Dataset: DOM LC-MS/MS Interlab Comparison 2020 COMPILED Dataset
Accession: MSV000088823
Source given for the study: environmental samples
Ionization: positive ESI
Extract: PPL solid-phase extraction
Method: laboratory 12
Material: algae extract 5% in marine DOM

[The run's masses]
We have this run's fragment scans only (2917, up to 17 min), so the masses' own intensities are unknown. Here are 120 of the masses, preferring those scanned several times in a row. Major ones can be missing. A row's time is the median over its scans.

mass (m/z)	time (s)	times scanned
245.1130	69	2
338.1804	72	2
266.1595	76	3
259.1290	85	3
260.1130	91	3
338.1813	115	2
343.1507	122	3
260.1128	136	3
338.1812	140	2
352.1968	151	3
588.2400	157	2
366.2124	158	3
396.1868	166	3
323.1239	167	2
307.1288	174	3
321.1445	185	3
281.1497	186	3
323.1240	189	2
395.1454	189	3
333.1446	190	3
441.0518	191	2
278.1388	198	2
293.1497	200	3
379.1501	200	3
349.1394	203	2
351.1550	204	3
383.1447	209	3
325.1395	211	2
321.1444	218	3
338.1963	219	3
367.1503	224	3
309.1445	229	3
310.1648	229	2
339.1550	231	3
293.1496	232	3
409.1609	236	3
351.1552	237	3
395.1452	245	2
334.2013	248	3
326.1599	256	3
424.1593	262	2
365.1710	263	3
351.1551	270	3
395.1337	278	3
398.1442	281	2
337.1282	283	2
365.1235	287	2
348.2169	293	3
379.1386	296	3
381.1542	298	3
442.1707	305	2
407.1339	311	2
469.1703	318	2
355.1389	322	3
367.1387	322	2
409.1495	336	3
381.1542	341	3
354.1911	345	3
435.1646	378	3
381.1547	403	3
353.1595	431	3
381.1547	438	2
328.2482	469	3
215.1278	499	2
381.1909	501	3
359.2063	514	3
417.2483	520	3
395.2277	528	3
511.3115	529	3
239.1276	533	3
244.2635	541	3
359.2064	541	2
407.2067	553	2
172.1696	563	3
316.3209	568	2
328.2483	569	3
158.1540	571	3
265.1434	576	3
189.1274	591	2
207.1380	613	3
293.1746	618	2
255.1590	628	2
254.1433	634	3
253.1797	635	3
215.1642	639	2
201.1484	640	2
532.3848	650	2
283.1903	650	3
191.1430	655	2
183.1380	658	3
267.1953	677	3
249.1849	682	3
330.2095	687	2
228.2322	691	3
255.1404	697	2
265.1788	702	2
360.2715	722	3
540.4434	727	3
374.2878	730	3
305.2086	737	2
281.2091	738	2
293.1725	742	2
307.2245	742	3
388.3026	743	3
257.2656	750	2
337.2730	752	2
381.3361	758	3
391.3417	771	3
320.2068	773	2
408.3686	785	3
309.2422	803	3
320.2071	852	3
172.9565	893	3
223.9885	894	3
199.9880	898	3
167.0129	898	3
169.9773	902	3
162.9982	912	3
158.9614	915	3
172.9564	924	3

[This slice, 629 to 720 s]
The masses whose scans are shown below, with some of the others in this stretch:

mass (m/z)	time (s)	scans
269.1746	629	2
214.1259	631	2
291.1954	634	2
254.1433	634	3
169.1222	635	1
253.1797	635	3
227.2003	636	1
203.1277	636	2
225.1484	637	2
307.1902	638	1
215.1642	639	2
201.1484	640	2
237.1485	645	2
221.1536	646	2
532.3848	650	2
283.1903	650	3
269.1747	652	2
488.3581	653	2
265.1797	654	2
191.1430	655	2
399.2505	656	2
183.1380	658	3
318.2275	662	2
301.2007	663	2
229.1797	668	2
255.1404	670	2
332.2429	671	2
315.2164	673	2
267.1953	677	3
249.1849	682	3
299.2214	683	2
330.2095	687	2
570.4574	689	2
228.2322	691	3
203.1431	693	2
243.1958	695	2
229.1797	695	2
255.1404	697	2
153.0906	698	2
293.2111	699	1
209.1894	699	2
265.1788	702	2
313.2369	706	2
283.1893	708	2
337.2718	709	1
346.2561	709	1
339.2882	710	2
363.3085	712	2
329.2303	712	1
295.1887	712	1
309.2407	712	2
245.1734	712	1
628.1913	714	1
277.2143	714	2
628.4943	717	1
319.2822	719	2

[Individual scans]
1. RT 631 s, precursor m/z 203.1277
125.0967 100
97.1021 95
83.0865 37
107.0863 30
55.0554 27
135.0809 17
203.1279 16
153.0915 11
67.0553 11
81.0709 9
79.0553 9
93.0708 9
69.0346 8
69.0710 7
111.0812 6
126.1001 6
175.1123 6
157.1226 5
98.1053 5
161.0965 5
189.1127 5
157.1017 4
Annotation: Composition C10H19O4+; not identified further. Possibly formed in the source.
Fragment ions:
- m/z 203.1279 precursor
- m/z 189.1127 C9H17O4+ loss of CH2
- m/z 157.1226 C9H17O2+ loss of CH2O2
- m/z 153.0915 C9H13O2+
- m/z 125.0967 C8H13O+ loss of C2H6O3
- m/z 111.0812 C7H11O+ loss of C3H8O3
- m/z 107.0863 C8H11+
- m/z 97.1021 C7H13+
- m/z 93.0708 C7H9+
- m/z 83.0865 C6H11+
- m/z 81.0709 C6H9+
- m/z 79.0553 C6H7+
- m/z 69.0710 C5H9+
- m/z 69.0346 C4H5O+
- m/z 67.0553 C5H7+
- m/z 55.0554 C4H7+

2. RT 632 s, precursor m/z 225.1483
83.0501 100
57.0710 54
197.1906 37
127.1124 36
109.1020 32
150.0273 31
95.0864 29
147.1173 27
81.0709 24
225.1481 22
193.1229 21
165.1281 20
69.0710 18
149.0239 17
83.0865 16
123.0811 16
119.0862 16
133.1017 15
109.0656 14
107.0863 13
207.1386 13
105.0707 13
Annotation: Composition C13H21O3+; not identified further.
Fragment ions:
- m/z 225.1481 precursor
- m/z 207.1386 C13H19O2+ loss of H2O
- m/z 193.1229 C12H17O2+ loss of CH4O
- m/z 165.1281 C11H17O+ loss of C2H4O2
- m/z 147.1173 C11H15+ loss of C2H6O3
- m/z 127.1124 C8H15O+ loss of C5H6O2
- m/z 119.0862 C9H11+
- m/z 109.1020 C8H13+
- m/z 109.0656 C7H9O+
- m/z 107.0863 C8H11+
- m/z 105.0707 C8H9+
- m/z 95.0864 C7H11+
- m/z 83.0865 C6H11+
- m/z 83.0501 C5H7O+
- m/z 81.0709 C6H9+
- m/z 69.0710 C5H9+
- m/z 57.0710 C4H9+

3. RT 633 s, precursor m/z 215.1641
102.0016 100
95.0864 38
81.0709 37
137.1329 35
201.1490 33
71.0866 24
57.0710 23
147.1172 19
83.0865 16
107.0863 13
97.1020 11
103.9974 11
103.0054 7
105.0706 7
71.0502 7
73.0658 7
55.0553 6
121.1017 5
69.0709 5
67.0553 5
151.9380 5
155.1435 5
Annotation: Ion C12H23O3+, likely [M+H]+ of C12H22O3; structure open.
Fragment ions:
- m/z 201.1490 C11H21O3+ loss of CH2
- m/z 155.1435 C10H19O+ loss of C2H4O2
- m/z 147.1172 C11H15+
- m/z 137.1329 C10H17+ loss of C2H6O3
- m/z 107.0863 C8H11+
- m/z 105.0706 C8H9+
- m/z 97.1020 C7H13+
- m/z 95.0864 C7H11+
- m/z 83.0865 C6H11+
- m/z 81.0709 C6H9+
- m/z 73.0658 C4H9O+
- m/z 71.0866 C5H11+
- m/z 71.0502 C4H7O+
- m/z 69.0709 C5H9+
- m/z 67.0553 C5H7+
- m/z 57.0710 C4H9+
- m/z 55.0553 C4H7+

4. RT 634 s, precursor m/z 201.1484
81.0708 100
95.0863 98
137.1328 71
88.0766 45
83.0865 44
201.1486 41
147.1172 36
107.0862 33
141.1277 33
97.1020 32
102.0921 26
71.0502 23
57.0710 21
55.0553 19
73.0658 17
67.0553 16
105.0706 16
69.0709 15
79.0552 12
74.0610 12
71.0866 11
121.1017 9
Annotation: Ion C11H21O3+, likely [M+H]+ of C11H20O3; structure open.
Fragment ions:
- m/z 201.1486 precursor
- m/z 147.1172 C11H15+ loss of 3 H2O
- m/z 141.1277 C9H17O+ loss of C2H4O2
- m/z 137.1328 C10H17+ loss of CH2O2 + H2O
- m/z 107.0862 C8H11+
- m/z 105.0706 C8H9+
- m/z 97.1020 C7H13+
- m/z 95.0863 C7H11+
- m/z 83.0865 C6H11+
- m/z 81.0708 C6H9+
- m/z 79.0552 C6H7+
- m/z 73.0658 C4H9O+
- m/z 71.0866 C5H11+
- m/z 71.0502 C4H7O+
- m/z 69.0709 C5H9+
- m/z 67.0553 C5H7+
- m/z 57.0710 C4H9+
- m/z 55.0553 C4H7+

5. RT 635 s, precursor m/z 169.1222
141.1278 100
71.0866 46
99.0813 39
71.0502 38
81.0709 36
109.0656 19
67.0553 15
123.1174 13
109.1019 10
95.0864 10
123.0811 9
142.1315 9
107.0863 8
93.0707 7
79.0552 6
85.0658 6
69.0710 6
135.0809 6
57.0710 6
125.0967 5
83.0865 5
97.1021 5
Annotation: Composition C10H17O2+; not identified further.
Fragment ions:
- m/z 141.1278 C9H17O+ loss of CO
- m/z 125.0967 C8H13O+ loss of C2H4O
- m/z 123.1174 C9H15+ loss of CH2O2
- m/z 109.1019 C8H13+ loss of C2H4O2
- m/z 109.0656 C7H9O+ loss of C3H8O
- m/z 107.0863 C8H11+ loss of C2H6O2
- m/z 99.0813 C6H11O+ loss of C4H6O
- m/z 97.1021 C7H13+ loss of C3H4O2
- m/z 95.0864 C7H11+ loss of C3H6O2
- m/z 93.0707 C7H9+ loss of C3H8O2
- m/z 85.0658 C5H9O+ loss of C5H8O
- m/z 83.0865 C6H11+ loss of C4H6O2
- m/z 81.0709 C6H9+ loss of C4H8O2
- m/z 79.0552 C6H7+ loss of C4H10O2
- m/z 71.0866 C5H11+ loss of C5H6O2
- m/z 71.0502 C4H7O+ loss of C6H10O
- m/z 69.0710 C5H9+
- m/z 67.0553 C5H7+
- m/z 57.0710 C4H9+

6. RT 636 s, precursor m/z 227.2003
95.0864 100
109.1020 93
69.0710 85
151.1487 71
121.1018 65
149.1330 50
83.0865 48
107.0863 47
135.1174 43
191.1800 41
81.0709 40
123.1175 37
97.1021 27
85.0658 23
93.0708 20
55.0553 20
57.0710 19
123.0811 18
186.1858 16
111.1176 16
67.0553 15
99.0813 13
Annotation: Ion C14H27O2+, likely [M+H]+ of C14H26O2; structure open.
Fragment ions:
- m/z 191.1800 C14H23+ loss of 2 H2O
- m/z 151.1487 C11H19+ loss of C3H8O2
- m/z 149.1330 C11H17+
- m/z 123.1175 C9H15+
- m/z 111.1176 C8H15+
- m/z 109.1020 C8H13+
- m/z 107.0863 C8H11+
- m/z 99.0813 C6H11O+
- m/z 97.1021 C7H13+
- m/z 95.0864 C7H11+
- m/z 93.0708 C7H9+
- m/z 85.0658 C5H9O+
- m/z 83.0865 C6H11+
- m/z 81.0709 C6H9+
- m/z 69.0710 C5H9+
- m/z 67.0553 C5H7+
- m/z 57.0710 C4H9+
- m/z 55.0553 C4H7+

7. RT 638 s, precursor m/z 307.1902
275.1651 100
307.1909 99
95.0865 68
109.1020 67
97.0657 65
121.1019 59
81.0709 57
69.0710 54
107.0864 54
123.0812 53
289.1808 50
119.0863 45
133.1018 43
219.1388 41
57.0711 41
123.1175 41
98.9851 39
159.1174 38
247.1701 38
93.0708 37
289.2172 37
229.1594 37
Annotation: Composition C18H27O4+; not identified further.
Fragment ions:
- m/z 307.1909 precursor
- m/z 247.1701 C16H23O2+ loss of C2H4O2
- m/z 229.1594 C16H21O+ loss of C2H6O3
- m/z 219.1388 C14H19O2+ loss of C4H8O2
- m/z 159.1174 C12H15+
- m/z 123.1175 C9H15+
- m/z 119.0863 C9H11+
- m/z 109.1020 C8H13+
- m/z 107.0864 C8H11+
- m/z 97.0657 C6H9O+
- m/z 95.0865 C7H11+
- m/z 93.0708 C7H9+
- m/z 81.0709 C6H9+
- m/z 69.0710 C5H9+
- m/z 57.0711 C4H9+

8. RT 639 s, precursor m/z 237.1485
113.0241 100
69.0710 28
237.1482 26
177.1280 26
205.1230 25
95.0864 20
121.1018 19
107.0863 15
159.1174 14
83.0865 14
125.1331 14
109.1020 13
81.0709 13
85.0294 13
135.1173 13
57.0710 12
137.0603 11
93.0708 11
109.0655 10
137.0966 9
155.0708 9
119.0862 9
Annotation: Composition C14H21O3+; not identified further.
Fragment ions:
- m/z 237.1482 precursor
- m/z 205.1230 C13H17O2+ loss of CH4O
- m/z 177.1280 C12H17O+ loss of C2H4O2
- m/z 159.1174 C12H15+ loss of C2H6O3
- m/z 155.0708 C8H11O3+ loss of C6H10
- m/z 137.0966 C9H13O+
- m/z 137.0603 C8H9O2+
- m/z 135.1173 C10H15+
- m/z 125.1331 C9H17+
- m/z 119.0862 C9H11+
- m/z 113.0241 C5H5O3+
- m/z 109.1020 C8H13+
- m/z 109.0655 C7H9O+
- m/z 107.0863 C8H11+
- m/z 95.0864 C7H11+
- m/z 93.0708 C7H9+
- m/z 85.0294 C4H5O2+
- m/z 83.0865 C6H11+
- m/z 81.0709 C6H9+
- m/z 69.0710 C5H9+
- m/z 57.0710 C4H9+

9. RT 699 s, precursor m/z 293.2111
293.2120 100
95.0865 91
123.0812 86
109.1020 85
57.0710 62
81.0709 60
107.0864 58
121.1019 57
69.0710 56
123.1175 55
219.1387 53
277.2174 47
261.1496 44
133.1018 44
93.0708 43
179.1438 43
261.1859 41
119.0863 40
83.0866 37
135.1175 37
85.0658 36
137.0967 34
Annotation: Composition C18H29O3+; not identified further.
Fragment ions:
- m/z 293.2120 precursor
- m/z 261.1859 C17H25O2+ loss of CH4O
- m/z 219.1387 C14H19O2+ loss of C4H10O
- m/z 179.1438 C12H19O+
- m/z 137.0967 C9H13O+
- m/z 135.1175 C10H15+
- m/z 123.1175 C9H15+
- m/z 119.0863 C9H11+
- m/z 109.1020 C8H13+
- m/z 107.0864 C8H11+
- m/z 95.0865 C7H11+
- m/z 93.0708 C7H9+
- m/z 85.0658 C5H9O+
- m/z 83.0866 C6H11+
- m/z 81.0709 C6H9+
- m/z 69.0710 C5H9+
- m/z 57.0710 C4H9+

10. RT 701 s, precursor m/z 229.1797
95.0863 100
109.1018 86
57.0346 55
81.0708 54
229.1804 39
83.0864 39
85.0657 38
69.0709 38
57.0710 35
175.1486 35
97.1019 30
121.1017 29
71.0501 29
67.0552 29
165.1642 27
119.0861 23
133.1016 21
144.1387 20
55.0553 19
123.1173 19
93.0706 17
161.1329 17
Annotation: Ion C13H25O3+, likely [M+H]+ of C13H24O3; structure open.
Fragment ions:
- m/z 229.1804 precursor
- m/z 175.1486 C13H19+ loss of 3 H2O
- m/z 165.1642 C12H21+ loss of CH2O2 + H2O
- m/z 161.1329 C12H17+
- m/z 123.1173 C9H15+
- m/z 119.0861 C9H11+
- m/z 109.1018 C8H13+
- m/z 97.1019 C7H13+
- m/z 95.0863 C7H11+
- m/z 93.0706 C7H9+
- m/z 85.0657 C5H9O+
- m/z 83.0864 C6H11+
- m/z 81.0708 C6H9+
- m/z 71.0501 C4H7O+
- m/z 69.0709 C5H9+
- m/z 67.0552 C5H7+
- m/z 57.0710 C4H9+
- m/z 57.0346 C3H5O+
- m/z 55.0553 C4H7+

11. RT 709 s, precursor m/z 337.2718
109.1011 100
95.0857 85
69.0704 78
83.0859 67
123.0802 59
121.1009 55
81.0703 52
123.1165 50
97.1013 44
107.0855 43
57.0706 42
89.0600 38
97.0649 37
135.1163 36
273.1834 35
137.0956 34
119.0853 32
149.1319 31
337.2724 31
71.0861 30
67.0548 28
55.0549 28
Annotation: Low-mass fragments fit 89.0600 C4H9O2+, 83.0859 C6H11+, 81.0703 C6H9+, 71.0861 C5H11+, 69.0704 C5H9+, 67.0548 C5H7+, 57.0706 C4H9+, 55.0549 C4H7+.

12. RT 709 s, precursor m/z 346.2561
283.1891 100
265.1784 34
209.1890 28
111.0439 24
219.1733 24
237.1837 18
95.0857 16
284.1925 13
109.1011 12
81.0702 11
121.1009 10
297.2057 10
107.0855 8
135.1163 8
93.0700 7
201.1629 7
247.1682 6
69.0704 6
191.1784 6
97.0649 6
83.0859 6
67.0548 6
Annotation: Low-mass fragments fit 83.0859 C6H11+, 81.0702 C6H9+, 69.0704 C5H9+, 67.0548 C5H7+.

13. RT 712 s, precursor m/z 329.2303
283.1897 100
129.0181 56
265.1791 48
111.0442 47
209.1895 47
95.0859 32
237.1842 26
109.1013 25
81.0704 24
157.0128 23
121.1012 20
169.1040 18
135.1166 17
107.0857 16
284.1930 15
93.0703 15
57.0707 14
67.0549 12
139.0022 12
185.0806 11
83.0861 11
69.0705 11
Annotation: Neutral losses: C2H6O to 283.1897. Low-mass fragments fit 95.0859 C7H11+, 93.0703 C7H9+, 83.0861 C6H11+, 81.0704 C6H9+, 69.0705 C5H9+, 67.0549 C5H7+, 57.0707 C4H9+.

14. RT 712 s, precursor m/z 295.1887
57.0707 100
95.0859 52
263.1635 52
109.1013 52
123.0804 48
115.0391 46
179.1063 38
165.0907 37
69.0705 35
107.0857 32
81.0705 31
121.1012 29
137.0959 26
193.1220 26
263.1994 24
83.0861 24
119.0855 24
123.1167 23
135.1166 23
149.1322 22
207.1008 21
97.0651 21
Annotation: Neutral losses: CH4O to 263.1635, C6H10O4 to 149.1322. Low-mass fragments fit 97.0651 C6H9O+, 95.0859 C7H11+, 83.0861 C6H11+, 81.0705 C6H9+, 69.0705 C5H9+, 57.0707 C4H9+.

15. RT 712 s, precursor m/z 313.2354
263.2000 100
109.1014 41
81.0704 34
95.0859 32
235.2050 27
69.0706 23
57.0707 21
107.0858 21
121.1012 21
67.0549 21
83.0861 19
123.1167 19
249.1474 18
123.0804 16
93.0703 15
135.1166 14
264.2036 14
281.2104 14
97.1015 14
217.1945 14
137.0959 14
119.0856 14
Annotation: Neutral losses: CH4O to 281.2104. Low-mass fragments fit 97.1015 C7H13+, 95.0859 C7H11+, 93.0703 C7H9+, 83.0861 C6H11+, 81.0704 C6H9+, 69.0706 C5H9+, 67.0549 C5H7+, 57.0707 C4H9+.

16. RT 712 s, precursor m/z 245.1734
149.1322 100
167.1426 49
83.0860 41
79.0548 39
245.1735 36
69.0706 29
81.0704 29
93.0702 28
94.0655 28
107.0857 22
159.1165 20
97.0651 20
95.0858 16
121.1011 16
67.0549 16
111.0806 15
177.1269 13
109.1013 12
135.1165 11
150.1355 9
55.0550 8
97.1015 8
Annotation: Low-mass fragments fit 97.1015 C7H13+, 97.0651 C6H9O+, 95.0858 C7H11+, 94.0655 C6H8N+, 83.0860 C6H11+, 81.0704 C6H9+.

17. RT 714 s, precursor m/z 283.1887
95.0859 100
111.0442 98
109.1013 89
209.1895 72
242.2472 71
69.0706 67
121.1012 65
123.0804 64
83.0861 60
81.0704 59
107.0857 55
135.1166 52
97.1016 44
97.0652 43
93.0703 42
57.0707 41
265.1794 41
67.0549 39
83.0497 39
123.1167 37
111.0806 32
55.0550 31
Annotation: Neutral losses: H2O to 265.1794, C2H2O3 to 209.1895. Low-mass fragments fit 97.1016 C7H13+, 83.0861 C6H11+, 83.0497 C5H7O+, 81.0704 C6H9+, 69.0706 C5H9+, 67.0549 C5H7+, 57.0707 C4H9+, 55.0550 C4H7+.

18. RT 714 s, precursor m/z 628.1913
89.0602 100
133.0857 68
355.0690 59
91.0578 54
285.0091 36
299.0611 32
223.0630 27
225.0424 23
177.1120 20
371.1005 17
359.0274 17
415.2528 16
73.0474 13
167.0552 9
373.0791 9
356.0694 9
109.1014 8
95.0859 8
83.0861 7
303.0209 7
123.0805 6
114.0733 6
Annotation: Low-mass fragments fit 95.0859 C7H11+, 89.0602 C4H9O2+, 83.0861 C6H11+.

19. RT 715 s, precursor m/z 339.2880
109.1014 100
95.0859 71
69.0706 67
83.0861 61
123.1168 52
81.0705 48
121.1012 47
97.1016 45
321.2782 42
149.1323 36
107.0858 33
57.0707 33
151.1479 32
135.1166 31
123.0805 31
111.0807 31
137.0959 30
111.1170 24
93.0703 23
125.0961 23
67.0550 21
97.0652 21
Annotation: Composition C21H39O3+; not identified further.
Fragment ions:
- m/z 125.0961 C8H13O+
- m/z 123.1168 C9H15+
- m/z 111.1170 C8H15+
- m/z 111.0807 C7H11O+
- m/z 109.1014 C8H13+
- m/z 107.0858 C8H11+
- m/z 97.1016 C7H13+
- m/z 97.0652 C6H9O+
- m/z 95.0859 C7H11+
- m/z 93.0703 C7H9+
- m/z 83.0861 C6H11+
- m/z 81.0705 C6H9+
- m/z 69.0706 C5H9+
- m/z 67.0550 C5H7+
- m/z 57.0707 C4H9+

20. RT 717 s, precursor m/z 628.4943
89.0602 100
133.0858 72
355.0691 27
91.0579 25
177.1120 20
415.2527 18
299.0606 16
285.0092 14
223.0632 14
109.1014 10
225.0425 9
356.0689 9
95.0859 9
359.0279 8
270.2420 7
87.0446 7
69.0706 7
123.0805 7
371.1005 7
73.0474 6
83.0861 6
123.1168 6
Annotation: Low-mass fragments fit 95.0859 C7H11+, 89.0602 C4H9O2+, 87.0446 C4H7O2+, 83.0861 C6H11+, 69.0706 C5H9+.

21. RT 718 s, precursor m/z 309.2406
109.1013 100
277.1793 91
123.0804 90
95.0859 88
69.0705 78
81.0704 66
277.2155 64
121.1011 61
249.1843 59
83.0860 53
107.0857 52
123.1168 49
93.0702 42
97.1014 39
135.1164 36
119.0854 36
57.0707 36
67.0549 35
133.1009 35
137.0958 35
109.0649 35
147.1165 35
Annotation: Neutral losses: CH4O to 277.2155. Low-mass fragments fit 97.1014 C7H13+, 95.0859 C7H11+, 93.0702 C7H9+, 83.0860 C6H11+, 81.0704 C6H9+, 69.0705 C5H9+, 67.0549 C5H7+, 57.0707 C4H9+.

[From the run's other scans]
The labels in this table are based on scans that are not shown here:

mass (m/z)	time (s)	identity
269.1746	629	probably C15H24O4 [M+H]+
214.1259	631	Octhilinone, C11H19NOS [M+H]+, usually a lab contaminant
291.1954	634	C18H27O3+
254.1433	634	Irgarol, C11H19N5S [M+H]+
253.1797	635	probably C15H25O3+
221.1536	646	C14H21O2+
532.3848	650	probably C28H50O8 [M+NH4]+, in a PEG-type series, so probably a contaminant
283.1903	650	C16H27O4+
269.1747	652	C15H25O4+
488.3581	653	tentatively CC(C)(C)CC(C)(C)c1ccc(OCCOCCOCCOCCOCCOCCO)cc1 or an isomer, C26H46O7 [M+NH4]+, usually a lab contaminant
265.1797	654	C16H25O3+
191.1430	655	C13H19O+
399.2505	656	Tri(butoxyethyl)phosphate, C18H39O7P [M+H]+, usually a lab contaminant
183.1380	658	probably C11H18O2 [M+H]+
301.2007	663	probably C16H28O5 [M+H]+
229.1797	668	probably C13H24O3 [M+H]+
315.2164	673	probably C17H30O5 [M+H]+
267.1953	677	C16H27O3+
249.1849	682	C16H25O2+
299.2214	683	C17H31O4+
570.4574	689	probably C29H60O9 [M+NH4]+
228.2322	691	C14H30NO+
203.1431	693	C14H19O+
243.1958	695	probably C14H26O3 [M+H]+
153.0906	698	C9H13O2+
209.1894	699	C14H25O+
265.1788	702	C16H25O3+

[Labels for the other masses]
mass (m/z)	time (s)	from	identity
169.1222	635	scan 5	C10H17O2+
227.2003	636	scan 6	probably C14H26O2 [M+H]+
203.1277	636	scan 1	C10H19O4+
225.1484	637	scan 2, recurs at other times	C13H21O3+ (perhaps background, or a peak's tail)
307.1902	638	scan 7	C18H27O4+
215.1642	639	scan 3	probably C12H22O3 [M+H]+
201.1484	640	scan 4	probably C11H20O3 [M+H]+
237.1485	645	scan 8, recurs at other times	C14H21O3+ (perhaps background, or a peak's tail)
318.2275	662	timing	probably [M+NH4]+ of the molecule that gives 301.2007 (C16H28O5)
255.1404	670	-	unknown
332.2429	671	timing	probably [M+NH4]+ of the molecule that gives 315.2164 (C17H30O5)
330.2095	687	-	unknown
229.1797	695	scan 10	probably C13H24O3 [M+H]+
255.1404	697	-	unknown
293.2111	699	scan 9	C18H29O3+
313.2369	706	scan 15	unknown
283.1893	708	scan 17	unknown
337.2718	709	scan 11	unknown
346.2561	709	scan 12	unknown
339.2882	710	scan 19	C21H39O3+
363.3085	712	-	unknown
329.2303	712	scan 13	unknown
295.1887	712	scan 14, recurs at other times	unknown (perhaps background, or a peak's tail)
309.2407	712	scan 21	unknown
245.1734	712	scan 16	unknown
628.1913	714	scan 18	unknown
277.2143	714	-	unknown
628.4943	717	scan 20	unknown
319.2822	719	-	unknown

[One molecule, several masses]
- At 663 s, 2 masses probably come from one molecule, C16H28O5: 301.2007 [M+H]+ and 318.2275 [M+NH4]+.
- At 673 s, 2 masses probably come from one molecule, C17H30O5: 315.2164 [M+H]+ and 332.2429 [M+NH4]+.